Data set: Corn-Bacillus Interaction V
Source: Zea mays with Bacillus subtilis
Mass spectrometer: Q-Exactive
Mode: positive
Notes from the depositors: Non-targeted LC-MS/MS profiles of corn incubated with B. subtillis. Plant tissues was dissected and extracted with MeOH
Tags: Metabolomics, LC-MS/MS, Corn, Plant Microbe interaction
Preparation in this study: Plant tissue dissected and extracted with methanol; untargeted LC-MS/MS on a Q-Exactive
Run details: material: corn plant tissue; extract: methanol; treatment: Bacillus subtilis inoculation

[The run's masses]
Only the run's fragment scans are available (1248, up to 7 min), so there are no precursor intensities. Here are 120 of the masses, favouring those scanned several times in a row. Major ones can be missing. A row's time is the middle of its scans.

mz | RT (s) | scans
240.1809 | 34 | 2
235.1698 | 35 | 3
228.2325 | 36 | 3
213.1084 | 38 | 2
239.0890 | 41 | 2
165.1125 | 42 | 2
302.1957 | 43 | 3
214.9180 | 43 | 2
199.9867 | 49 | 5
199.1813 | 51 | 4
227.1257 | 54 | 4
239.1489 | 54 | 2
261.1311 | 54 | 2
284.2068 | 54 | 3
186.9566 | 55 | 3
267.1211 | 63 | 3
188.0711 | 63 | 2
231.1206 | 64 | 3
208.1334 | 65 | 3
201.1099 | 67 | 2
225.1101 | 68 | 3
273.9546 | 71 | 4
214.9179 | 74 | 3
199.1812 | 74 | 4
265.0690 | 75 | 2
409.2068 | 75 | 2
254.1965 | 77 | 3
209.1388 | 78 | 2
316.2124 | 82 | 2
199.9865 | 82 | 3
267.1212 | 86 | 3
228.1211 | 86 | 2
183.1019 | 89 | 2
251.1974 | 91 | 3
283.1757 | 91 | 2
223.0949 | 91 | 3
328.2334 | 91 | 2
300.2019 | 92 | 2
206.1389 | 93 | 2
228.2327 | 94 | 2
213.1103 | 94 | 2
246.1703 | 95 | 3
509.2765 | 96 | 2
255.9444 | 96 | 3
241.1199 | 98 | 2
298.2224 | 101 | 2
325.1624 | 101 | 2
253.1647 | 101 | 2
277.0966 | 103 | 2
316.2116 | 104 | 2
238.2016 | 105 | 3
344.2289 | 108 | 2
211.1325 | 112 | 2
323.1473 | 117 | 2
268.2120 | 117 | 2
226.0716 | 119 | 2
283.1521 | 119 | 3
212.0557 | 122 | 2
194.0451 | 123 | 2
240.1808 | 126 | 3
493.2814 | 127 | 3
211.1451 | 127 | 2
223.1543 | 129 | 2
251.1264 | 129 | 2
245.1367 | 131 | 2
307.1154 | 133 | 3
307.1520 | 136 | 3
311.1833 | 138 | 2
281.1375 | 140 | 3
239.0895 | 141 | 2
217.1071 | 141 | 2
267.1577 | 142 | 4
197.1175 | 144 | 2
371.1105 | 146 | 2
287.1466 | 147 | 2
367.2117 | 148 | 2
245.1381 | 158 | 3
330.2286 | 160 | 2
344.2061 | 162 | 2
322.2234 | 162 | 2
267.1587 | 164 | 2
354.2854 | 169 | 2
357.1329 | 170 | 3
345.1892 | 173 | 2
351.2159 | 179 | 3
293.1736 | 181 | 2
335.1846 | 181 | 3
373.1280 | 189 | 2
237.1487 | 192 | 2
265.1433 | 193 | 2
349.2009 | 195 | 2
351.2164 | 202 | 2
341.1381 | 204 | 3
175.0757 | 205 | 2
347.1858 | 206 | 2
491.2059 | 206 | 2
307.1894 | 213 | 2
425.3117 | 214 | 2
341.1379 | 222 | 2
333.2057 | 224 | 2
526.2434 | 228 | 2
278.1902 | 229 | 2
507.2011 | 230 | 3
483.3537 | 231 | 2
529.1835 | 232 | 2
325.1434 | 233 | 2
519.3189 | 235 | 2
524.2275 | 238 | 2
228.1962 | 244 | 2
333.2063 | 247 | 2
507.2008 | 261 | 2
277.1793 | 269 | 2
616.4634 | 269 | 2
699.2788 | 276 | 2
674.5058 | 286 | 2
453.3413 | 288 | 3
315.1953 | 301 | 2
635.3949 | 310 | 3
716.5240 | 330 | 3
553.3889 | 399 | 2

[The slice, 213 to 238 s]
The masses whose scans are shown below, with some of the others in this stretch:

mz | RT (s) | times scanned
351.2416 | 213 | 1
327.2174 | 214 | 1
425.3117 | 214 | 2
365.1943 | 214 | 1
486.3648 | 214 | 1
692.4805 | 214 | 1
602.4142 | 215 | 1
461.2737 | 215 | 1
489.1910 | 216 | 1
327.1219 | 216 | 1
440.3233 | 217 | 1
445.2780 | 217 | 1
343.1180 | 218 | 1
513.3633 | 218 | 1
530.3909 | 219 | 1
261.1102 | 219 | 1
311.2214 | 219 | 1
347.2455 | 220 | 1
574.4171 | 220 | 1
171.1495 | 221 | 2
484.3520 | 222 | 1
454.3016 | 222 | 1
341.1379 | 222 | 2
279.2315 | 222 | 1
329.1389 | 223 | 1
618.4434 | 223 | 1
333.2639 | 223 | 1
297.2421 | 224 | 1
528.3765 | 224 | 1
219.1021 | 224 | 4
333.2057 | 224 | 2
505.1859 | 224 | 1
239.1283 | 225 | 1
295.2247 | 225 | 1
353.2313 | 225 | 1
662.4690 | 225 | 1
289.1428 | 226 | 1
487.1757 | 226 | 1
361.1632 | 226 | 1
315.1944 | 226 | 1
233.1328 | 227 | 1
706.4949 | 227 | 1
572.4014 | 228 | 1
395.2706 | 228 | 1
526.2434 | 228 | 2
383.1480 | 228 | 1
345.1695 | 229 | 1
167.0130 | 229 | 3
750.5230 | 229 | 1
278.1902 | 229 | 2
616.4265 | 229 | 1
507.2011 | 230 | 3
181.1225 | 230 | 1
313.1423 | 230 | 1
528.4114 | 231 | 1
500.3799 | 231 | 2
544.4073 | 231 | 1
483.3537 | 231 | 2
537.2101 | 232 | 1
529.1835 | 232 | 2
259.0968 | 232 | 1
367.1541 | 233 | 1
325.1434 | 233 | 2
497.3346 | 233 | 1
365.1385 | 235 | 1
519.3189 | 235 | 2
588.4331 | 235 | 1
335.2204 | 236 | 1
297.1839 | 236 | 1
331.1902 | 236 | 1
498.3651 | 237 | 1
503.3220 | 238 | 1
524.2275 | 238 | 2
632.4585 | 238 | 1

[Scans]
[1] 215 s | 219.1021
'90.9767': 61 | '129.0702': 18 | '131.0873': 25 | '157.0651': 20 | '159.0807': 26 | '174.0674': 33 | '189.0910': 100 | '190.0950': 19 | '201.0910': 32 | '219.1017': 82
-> The ion is C13H15O3+.
Peaks: 219.1017: precursor | 201.0910: C13H13O2+ | 189.0910: C12H13O2+ | 174.0674: C11H10O2+• | 159.0807: C11H11O+ | 157.0651: C11H9O+ | 129.0702: C10H9+

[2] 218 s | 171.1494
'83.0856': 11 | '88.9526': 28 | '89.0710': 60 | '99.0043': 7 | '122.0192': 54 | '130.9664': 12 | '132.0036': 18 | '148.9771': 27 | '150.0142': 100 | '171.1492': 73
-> Best ion formula, uncertain: C9H19N2O+. This spectrum alone may not be enough to confirm it. Some main peaks are unassigned, so the spectrum may be mixed.

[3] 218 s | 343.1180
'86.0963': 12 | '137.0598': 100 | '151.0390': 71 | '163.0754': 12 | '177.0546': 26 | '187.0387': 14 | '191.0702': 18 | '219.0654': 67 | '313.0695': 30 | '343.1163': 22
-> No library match. No confident formula. By mass alone: 86.0963 C5H12N+.

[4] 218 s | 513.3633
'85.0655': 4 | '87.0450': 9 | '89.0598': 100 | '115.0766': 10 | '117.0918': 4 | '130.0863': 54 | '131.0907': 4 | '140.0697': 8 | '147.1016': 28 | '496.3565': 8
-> Best ion formula, uncertain: C25H53O10+. Another ion of the same compound would help confirm this.
Peaks: 147.1016: C7H15O3+ | 117.0918: C6H13O2+ | 89.0598: C4H9O2+ | 87.0450: C4H7O2+ | 85.0655: C5H9O+

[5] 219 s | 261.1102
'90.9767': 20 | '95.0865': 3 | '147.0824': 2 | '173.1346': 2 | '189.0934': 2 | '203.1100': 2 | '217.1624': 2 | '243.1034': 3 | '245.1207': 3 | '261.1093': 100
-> The ion is C13H18NaO4+. Another ion of the same compound would help confirm this.

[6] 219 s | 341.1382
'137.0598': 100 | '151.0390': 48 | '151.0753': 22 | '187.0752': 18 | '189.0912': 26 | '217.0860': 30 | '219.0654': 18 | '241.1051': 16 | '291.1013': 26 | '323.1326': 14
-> The ion is C20H21O5+.
Peaks: 291.1013: C19H15O3+ | 219.0654: C12H11O4+ | 217.0860: C13H13O3+ | 189.0912: C12H13O2+ | 187.0752: C12H11O2+ | 151.0753: C9H11O2+ | 151.0390: C8H7O3+ | 137.0598: C8H9O2+

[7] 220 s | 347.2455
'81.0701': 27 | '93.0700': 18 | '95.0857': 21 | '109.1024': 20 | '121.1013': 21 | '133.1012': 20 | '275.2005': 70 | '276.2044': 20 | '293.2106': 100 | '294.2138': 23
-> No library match. No confident formula. By mass alone: 133.1012 C10H13+, 121.1013 C9H13+, 95.0857 C7H11+, 93.0700 C7H9+, 81.0701 C6H9+.

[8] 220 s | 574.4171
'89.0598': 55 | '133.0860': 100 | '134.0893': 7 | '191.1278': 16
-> Likely formula C27H56O11 ([M+NH4]+, ion C27H60NO11+). Likely class: Organooxygen compounds.
Peaks: 191.1278: C9H19O4+ | 133.0860: C6H13O3+ | 89.0598: C4H9O2+
Structure candidates for C27H56O11 [M+NH4]+, most likely first: CC(CO)OCC(C)OCC(C)OCC(C)OCC(C)OCC(C)OCC(C)OCCOCCOCCO (in silico) (0.14) | none of these (0.86)

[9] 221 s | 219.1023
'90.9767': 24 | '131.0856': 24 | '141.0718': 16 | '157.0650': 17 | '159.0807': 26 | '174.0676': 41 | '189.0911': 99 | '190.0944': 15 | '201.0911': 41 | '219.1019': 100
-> The ion is C13H15O3+.
Peaks: 219.1019: precursor | 201.0911: C13H13O2+ | 189.0911: C12H13O2+ | 174.0676: C11H10O2+• | 159.0807: C11H11O+ | 157.0650: C11H9O+ | 131.0856: C10H11+

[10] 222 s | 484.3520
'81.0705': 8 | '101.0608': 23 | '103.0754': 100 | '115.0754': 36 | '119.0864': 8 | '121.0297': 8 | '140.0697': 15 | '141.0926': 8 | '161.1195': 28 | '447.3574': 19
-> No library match. No confident formula. By mass alone: 119.0864 C9H11+, 81.0705 C6H9+.

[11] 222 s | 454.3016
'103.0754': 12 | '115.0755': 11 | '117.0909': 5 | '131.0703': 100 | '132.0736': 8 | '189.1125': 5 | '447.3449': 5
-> Best ion formula, uncertain: C21H44NO9+.
Peaks: 189.1125: C9H17O4+ | 131.0703: C6H11O3+ | 117.0909: C6H13O2+ | 115.0755: C6H11O2+ | 103.0754: C5H11O2+

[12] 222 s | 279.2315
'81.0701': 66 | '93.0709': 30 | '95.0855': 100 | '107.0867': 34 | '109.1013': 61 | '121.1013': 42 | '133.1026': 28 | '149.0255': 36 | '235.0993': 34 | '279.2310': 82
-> The ion is C18H31O2+. A better scan would help confirm this.

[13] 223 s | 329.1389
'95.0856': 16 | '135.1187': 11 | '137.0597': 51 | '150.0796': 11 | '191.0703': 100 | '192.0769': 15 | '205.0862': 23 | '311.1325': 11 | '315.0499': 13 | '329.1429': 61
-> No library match. No confident formula. By mass alone: 95.0856 C7H11+.

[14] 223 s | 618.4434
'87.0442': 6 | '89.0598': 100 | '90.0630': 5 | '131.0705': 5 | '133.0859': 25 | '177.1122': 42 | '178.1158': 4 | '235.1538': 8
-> Likely formula C29H60O12 ([M+NH4]+, ion C29H64NO12+). Likely class: Organooxygen compounds.
Peaks: 235.1538: C11H23O5+ | 177.1122: C8H17O4+ | 133.0859: C6H13O3+ | 131.0705: C6H11O3+ | 89.0598: C4H9O2+ | 87.0442: C4H7O2+
Structure candidates for C29H60O12 [M+NH4]+, most likely first: CC(CO)OCC(C)OCC(C)OCC(C)OCC(C)OCC(C)OCC(C)OCCOCCOCCOCCO (in silico) (0.10) | none of these (0.90)

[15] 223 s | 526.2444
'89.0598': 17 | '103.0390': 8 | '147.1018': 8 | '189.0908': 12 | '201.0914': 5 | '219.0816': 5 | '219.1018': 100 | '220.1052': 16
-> Likely formula C29H32O8 ([M+NH4]+, ion C29H36NO8+).
Peaks: 219.1018: C13H15O3+ | 219.0816: C16H11O+ | 201.0914: C13H13O2+ | 189.0908: C12H13O2+ | 147.1018: C7H15O3+ | 103.0390: C4H7O3+

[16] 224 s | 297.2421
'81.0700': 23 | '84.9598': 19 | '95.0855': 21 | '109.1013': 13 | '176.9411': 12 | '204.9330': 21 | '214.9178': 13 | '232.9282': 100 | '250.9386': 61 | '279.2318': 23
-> The ion is C18H33O3+. Some main peaks are unassigned, so the spectrum may be mixed.

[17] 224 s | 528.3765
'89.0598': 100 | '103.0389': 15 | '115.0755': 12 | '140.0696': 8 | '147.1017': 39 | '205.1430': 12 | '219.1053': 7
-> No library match. No confident formula. By mass alone: 103.0389 C4H7O3+, 89.0598 C4H9O2+. Possible markers: 89.0598 (polyethylene glycol unit).

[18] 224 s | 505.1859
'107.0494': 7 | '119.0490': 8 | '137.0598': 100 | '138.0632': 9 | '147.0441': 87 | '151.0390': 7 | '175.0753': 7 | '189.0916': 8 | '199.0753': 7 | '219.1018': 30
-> Best ion formula, uncertain: C29H29O8+.
Peaks: 219.1018: C13H15O3+ | 199.0753: C13H11O2+ | 189.0916: C12H13O2+ | 175.0753: C11H11O2+ | 151.0390: C8H7O3+ | 147.0441: C9H7O2+ | 137.0598: C8H9O2+ | 119.0490: C8H7O+ | 107.0494: C7H7O+

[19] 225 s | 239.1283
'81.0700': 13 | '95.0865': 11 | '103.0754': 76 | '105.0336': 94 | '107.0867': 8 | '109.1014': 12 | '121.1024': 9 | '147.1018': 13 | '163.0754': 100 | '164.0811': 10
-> Likely formula C13H18O4 ([M+H]+, ion C13H19O4+). Likely class: Benzene and substituted derivatives. A better scan would help confirm this.
Peaks: 163.0754: C10H11O2+ | 147.1018: C7H15O3+ | 109.1014: C8H13+ | 105.0336: C7H5O+ | 103.0754: C5H11O2+ | 95.0865: C7H11+ | 81.0700: C6H9+
Structure candidates for C13H18O4 [M+H]+, most likely first: 1-(2-hydroxypropoxy)propan-2-yl benzoate, CC(O)COCC(C)OC(=O)c1ccccc1 (0.13) | [(4S,5S)-4,5-dihydroxyhexan-2-yl] benzoate, CC(CC(O)C(C)O)OC(=O)c1ccccc1 (0.03) | none of these (0.84)

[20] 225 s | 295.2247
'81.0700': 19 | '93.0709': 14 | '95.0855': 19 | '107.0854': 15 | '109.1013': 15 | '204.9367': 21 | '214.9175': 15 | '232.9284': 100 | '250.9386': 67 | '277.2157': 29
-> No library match. No confident formula. By mass alone: 107.0854 C8H11+, 95.0855 C7H11+, 81.0700 C6H9+.

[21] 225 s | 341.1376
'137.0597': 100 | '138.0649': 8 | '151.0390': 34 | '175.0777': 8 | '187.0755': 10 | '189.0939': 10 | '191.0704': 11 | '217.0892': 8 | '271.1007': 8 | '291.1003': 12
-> Best ion formula, uncertain: C20H21O5+. This spectrum alone may not be enough to confirm it.
Peaks: 291.1003: C19H15O3+ | 191.0704: C11H11O3+ | 187.0755: C12H11O2+ | 151.0390: C8H7O3+ | 137.0597: C8H9O2+
Structure candidates for C20H22O6 [M+H-H2O]+, most likely first: Dehydrodiconiferyl alcohol, COc1cc(C2Oc3c(OC)cc(C=CCO)cc3C2CO)ccc1O (0.09) | pinoresinol, COc1cc(C2OCC3C(c4ccc(O)c(OC)c4)OCC23)ccc1O (0.06) | none of these (0.85)

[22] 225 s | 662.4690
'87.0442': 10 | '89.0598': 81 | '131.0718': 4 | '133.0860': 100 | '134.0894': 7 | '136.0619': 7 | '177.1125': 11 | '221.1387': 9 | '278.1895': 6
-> Likely formula C31H64O13 ([M+NH4]+, ion C31H68NO13+).
Peaks: 278.1895: C20H24N+ | 221.1387: C10H21O5+ | 177.1125: C8H17O4+ | 133.0860: C6H13O3+ | 89.0598: C4H9O2+ | 87.0442: C4H7O2+
Structure candidates for C31H64O13 [M+NH4]+, most likely first: CCCCCCCOCCOCCOCCOCCOCCOCCOCCOCCOCCOCCOCCOCCO (0.19) | CC(CO)OCC(C)OCC(C)OCC(C)OCC(C)OCC(C)OCC(C)OCCOCCOCCOCCOCCO (in silico) (0.07) | none of these (0.74)

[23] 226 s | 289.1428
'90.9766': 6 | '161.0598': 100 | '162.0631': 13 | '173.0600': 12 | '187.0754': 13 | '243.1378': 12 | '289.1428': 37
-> Tentatively CC1(C(=O)O)CCCC2(C)c3ccc(O)cc3C(=O)CC12 (C17H20O4, [M+H]+). Likely class: Prenol lipids.
Peaks: 289.1428: precursor | 243.1378: C16H19O2+ | 187.0754: C12H11O2+ | 173.0600: C11H9O2+ | 161.0598: C10H9O2+
Structure candidates for C17H20O4 [M+H]+, most likely first: CC1(C(=O)O)CCCC2(C)c3ccc(O)cc3C(=O)CC12 (0.65) | CC1(C(=O)O)CCCC2(C)c3cc(O)ccc3C(=O)CC12 (in silico) (0.03) | none of these (0.32)

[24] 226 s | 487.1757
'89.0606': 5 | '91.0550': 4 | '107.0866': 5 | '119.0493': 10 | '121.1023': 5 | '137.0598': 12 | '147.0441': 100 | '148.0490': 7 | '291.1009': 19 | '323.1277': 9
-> Likely formula C29H26O7 ([M+H]+, ion C29H27O7+).
Peaks: 323.1277: C20H19O4+ | 291.1009: C19H15O3+ | 147.0441: C9H7O2+ | 137.0598: C8H9O2+ | 119.0493: C8H7O+ | 107.0866: C8H11+ | 91.0550: C7H7+

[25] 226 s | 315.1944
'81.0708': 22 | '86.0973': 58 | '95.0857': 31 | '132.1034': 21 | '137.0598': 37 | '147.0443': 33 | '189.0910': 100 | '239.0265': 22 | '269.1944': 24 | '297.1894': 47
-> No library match. No confident formula. By mass alone: 95.0857 C7H11+, 86.0973 C5H12N+, 81.0708 C6H9+. Possible markers: 86.0973 (leucine or isoleucine immonium).

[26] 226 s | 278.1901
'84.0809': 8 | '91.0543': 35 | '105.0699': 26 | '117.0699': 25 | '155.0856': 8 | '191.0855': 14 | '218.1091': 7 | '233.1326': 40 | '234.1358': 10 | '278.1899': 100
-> Amitriptyline, C20H23N, [M+H]+, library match (level 2). SMILES CN(C)CCC=C1c2ccccc2CCc2ccccc21 A positional isomer or stereoisomer could give the same spectrum. Class: Dibenzocycloheptenes.
Peaks: 278.1899: precursor | 233.1326: C18H17+ | 218.1091: C17H14+• | 191.0855: C15H11+ | 155.0856: C12H11+ | 117.0699: C9H9+ | 105.0699: C8H9+ | 91.0543: C7H7+ benzyl/tropylium | 84.0809: C5H10N+

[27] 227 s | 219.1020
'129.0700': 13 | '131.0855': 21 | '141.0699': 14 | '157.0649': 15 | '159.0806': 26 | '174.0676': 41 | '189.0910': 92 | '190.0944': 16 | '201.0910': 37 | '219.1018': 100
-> The ion is C13H15O3+.
Peaks: 219.1018: precursor | 201.0910: C13H13O2+ | 189.0910: C12H13O2+ | 174.0676: C11H10O2+• | 159.0806: C11H11O+ | 157.0649: C11H9O+ | 141.0699: C11H9+ | 131.0855: C10H11+ | 129.0700: C10H9+

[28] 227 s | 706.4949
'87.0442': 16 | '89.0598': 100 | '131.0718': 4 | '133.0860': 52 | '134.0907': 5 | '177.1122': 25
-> Likely formula C33H68O14 ([M+NH4]+, ion C33H72NO14+).
Peaks: 177.1122: C8H17O4+ | 133.0860: C6H13O3+ | 89.0598: C4H9O2+ | 87.0442: C4H7O2+
Structure candidates for C33H68O14 [M+NH4]+, most likely first: CCCCCCCOCCOCCOCCOCCOCCOCCOCCOCCOCCOCCOCCOCCOCCO (in silico) (0.20) | none of these (0.80)

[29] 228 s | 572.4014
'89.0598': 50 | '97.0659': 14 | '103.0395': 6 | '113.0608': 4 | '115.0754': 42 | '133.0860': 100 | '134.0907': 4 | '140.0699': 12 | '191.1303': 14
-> The ion is C40H50N3+. Another ion of the same compound would help confirm this. Some main peaks are unassigned, so the spectrum may be mixed.

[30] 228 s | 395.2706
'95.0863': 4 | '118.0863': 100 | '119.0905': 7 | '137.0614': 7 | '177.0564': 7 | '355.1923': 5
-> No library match. Candidate ion formulas, none certain: C25H35N2O2+, score 0.24. By mass alone: 118.0863 C5H12NO2+.

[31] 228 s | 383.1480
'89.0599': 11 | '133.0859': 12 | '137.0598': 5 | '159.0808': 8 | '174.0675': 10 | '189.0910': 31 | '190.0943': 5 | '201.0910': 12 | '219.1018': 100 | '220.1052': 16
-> Best ion formula, uncertain: C22H23O6+.
Peaks: 219.1018: C13H15O3+ | 201.0910: C13H13O2+ | 189.0910: C12H13O2+ | 159.0808: C11H11O+ | 137.0598: C8H9O2+

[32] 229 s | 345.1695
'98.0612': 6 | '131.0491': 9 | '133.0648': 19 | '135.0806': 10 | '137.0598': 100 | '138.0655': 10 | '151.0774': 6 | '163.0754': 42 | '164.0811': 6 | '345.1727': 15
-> Likely formula C20H24O5 ([M+H]+, ion C20H25O5+).
Peaks: 345.1727: precursor | 163.0754: C10H11O2+ | 137.0598: C8H9O2+ | 135.0806: C9H11O+ | 133.0648: C9H9O+ | 131.0491: C9H7O+

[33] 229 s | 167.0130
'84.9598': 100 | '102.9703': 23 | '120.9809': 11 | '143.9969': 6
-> Likely calcium adduct ion: CaC5H7N2O2+.

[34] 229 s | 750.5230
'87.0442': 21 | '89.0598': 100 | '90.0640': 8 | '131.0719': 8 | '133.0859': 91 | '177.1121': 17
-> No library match. No confident formula. By mass alone: 89.0598 C4H9O2+, 87.0442 C4H7O2+. Possible markers: 89.0598 (polyethylene glycol unit).

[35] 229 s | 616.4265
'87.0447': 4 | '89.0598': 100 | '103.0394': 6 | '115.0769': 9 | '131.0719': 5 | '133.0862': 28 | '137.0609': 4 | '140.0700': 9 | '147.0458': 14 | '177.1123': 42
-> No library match. No confident formula. By mass alone: 133.0862 C6H13O3+, 103.0394 C4H7O3+, 89.0598 C4H9O2+. Possible markers: 133.0862 (polyethylene glycol unit), 89.0598 (polyethylene glycol unit).

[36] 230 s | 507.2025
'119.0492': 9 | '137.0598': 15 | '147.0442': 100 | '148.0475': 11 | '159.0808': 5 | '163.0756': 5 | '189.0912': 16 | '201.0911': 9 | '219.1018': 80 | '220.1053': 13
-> Putatively Lariciresinol p-coumarate (C29H30O8, [M+H]+): COc1cc(CC2COC(c3ccc(O)c(OC)c3)C2COC(=O)C=Cc2ccc(O)cc2)ccc1O. (Furanoid lignans).
Peaks: 219.1018: C13H15O3+ | 201.0911: C13H13O2+ | 189.0912: C12H13O2+ | 163.0756: C10H11O2+ | 159.0808: C11H11O+ | 147.0442: C9H7O2+ coumaroyl acylium | 137.0598: C8H9O2+ | 119.0492: C8H7O+

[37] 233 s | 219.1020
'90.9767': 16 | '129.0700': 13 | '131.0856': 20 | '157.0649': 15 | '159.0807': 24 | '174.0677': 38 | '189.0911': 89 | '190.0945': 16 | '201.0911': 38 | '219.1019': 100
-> The ion is C13H15O3+.
Peaks: 219.1019: precursor | 201.0911: C13H13O2+ | 189.0911: C12H13O2+ | 174.0677: C11H10O2+• | 159.0807: C11H11O+ | 157.0649: C11H9O+ | 131.0856: C10H11+ | 129.0700: C10H9+

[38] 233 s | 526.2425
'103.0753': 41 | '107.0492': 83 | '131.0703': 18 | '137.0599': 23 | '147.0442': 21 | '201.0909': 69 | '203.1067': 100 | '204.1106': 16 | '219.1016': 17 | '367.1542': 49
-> Likely formula C29H32O8 ([M+NH4]+, ion C29H36NO8+). A better scan would help confirm this.
Peaks: 367.1542: C22H23O5+ | 219.1016: C13H15O3+ | 203.1067: C13H15O2+ | 201.0909: C13H13O2+ | 147.0442: C9H7O2+ | 137.0599: C8H9O2+ | 131.0703: C6H11O3+ | 107.0492: C7H7O+ | 103.0753: C5H11O2+

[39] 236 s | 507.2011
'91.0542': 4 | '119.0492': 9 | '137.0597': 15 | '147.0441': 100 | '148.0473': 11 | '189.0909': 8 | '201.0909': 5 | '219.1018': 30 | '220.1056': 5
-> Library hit: Lariciresinol p-coumarate; C29H30O8; [M+H]+; O(CC1C(Cc2ccc(O)c(OC)c2)COC1c1ccc(O)c(OC)c1)C(=O)C=Cc1ccc(O)cc1. Compound class: Furanoid lignans.
Peaks: 219.1018: C13H15O3+ | 201.0909: C13H13O2+ | 189.0909: C12H13O2+ | 147.0441: C9H7O2+ coumaroyl acylium | 137.0597: C8H9O2+ | 119.0492: C8H7O+ | 91.0542: C7H7+ benzyl/tropylium

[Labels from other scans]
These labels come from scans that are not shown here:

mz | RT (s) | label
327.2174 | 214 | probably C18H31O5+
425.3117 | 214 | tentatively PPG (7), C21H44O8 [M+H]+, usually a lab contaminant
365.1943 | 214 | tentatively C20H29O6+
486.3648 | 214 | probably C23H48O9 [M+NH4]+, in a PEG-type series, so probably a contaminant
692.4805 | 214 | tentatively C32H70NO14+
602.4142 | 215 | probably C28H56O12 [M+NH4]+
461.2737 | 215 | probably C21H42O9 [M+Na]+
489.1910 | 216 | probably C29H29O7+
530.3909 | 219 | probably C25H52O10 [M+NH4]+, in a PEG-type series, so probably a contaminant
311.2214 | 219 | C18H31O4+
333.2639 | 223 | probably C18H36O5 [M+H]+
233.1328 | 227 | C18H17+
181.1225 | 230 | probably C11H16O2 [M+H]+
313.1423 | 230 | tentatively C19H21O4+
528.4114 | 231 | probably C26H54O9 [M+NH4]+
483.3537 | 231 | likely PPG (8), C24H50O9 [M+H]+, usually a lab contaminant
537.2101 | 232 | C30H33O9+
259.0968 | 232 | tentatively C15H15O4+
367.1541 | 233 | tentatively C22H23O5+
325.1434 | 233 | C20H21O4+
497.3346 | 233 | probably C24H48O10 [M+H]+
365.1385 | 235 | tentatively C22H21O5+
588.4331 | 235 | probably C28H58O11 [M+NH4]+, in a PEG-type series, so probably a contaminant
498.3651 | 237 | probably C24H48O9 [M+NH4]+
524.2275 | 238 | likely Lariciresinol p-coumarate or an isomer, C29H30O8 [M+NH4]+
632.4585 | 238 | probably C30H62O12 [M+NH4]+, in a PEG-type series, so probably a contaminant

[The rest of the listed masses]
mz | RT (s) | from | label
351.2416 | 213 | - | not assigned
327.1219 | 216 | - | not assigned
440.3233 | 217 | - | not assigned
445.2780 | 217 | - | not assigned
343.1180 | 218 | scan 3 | not assigned
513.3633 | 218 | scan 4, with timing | probably [M+H]+ of the molecule that gives 530.3909 (C25H52O10), in a PEG-type series, so probably a contaminant
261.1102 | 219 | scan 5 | probably C13H18NaO4+
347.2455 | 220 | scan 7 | not assigned
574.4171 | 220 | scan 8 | probably C27H56O11 [M+NH4]+, in a PEG-type series, so probably a contaminant
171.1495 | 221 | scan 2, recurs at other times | tentatively C9H19N2O+ (the spectrum may be mixed) (perhaps background, or a peak's tail)
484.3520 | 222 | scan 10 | not assigned
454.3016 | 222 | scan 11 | tentatively C21H44NO9+
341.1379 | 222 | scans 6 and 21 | C20H21O5+
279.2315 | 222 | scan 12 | probably C18H31O2+
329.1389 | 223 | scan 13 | not assigned
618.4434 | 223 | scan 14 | probably C29H60O12 [M+NH4]+, in a PEG-type series, so probably a contaminant
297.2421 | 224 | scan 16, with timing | probably [M+H-2H2O]+ of the molecule that gives 333.2639 (C18H36O5)
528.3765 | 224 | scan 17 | not assigned
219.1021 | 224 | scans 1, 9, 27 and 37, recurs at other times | C13H15O3+ (perhaps background, or a peak's tail)
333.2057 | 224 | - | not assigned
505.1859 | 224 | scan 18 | tentatively C29H29O8+
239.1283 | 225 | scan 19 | probably C13H18O4 [M+H]+
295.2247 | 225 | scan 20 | not assigned
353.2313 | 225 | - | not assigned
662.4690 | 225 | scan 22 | probably C31H64O13 [M+NH4]+, in a PEG-type series, so probably a contaminant
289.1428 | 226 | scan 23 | tentatively CC1(C(=O)O)CCCC2(C)c3ccc(O)cc3C(=O)CC12, C17H20O4 [M+H]+
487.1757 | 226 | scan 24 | probably C29H26O7 [M+H]+
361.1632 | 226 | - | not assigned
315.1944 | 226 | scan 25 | not assigned
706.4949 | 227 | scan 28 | probably C33H68O14 [M+NH4]+, in a PEG-type series, so probably a contaminant
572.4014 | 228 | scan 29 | probably C40H50N3+ (the spectrum may be mixed)
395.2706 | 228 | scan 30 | not assigned
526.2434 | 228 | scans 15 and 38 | probably C29H32O8 [M+NH4]+
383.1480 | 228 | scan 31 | tentatively C22H23O6+
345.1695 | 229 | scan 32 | probably C20H24O5 [M+H]+
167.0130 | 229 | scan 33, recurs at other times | probably a calcium adduct ion (perhaps background, or a peak's tail)
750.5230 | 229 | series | likely an ethoxylated polymer, in a series 44.026 Da apart in neutral mass
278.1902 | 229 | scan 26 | putatively Amitriptyline, C20H23N [M+H]+
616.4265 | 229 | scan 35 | not assigned
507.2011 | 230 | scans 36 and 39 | putatively Lariciresinol p-coumarate, C29H30O8 [M+H]+
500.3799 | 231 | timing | probably [M+NH4]+ of the molecule that gives 483.3537 (likely PPG (8)), usually a lab contaminant
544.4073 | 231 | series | likely an ethoxylated polymer, in a series 44.026 Da apart in neutral mass
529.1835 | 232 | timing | probably [M+Na]+ of the molecule that gives 507.2011 (putatively Lariciresinol p-coumarate)
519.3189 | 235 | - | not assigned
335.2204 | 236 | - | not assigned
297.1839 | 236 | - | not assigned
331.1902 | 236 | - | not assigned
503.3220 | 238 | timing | probably [M+Na]+ of the molecule that gives 498.3651 (C24H48O9)

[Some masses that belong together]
- At 219 s, 2 masses probably come from one molecule, C25H52O10, in a PEG-type series, so probably a contaminant: 530.3909 [M+NH4]+ and 513.3633 [M+H]+.
- At 223 s, 2 masses probably come from one molecule, C18H36O5: 333.2639 [M+H]+ and 297.2421 [M+H-2H2O]+.
- At 230 s, 2 masses probably come from one molecule, putatively Lariciresinol p-coumarate (C29H30O8): 507.2011 [M+H]+ and 529.1835 [M+Na]+.
- At 231 s, 2 masses probably come from one molecule, likely PPG (8) (C24H50O9), usually a lab contaminant: 483.3537 [M+H]+ and 500.3799 [M+NH4]+.
- At 237 s, 2 masses probably come from one molecule, C24H48O9: 498.3651 [M+NH4]+ and 503.3220 [M+Na]+.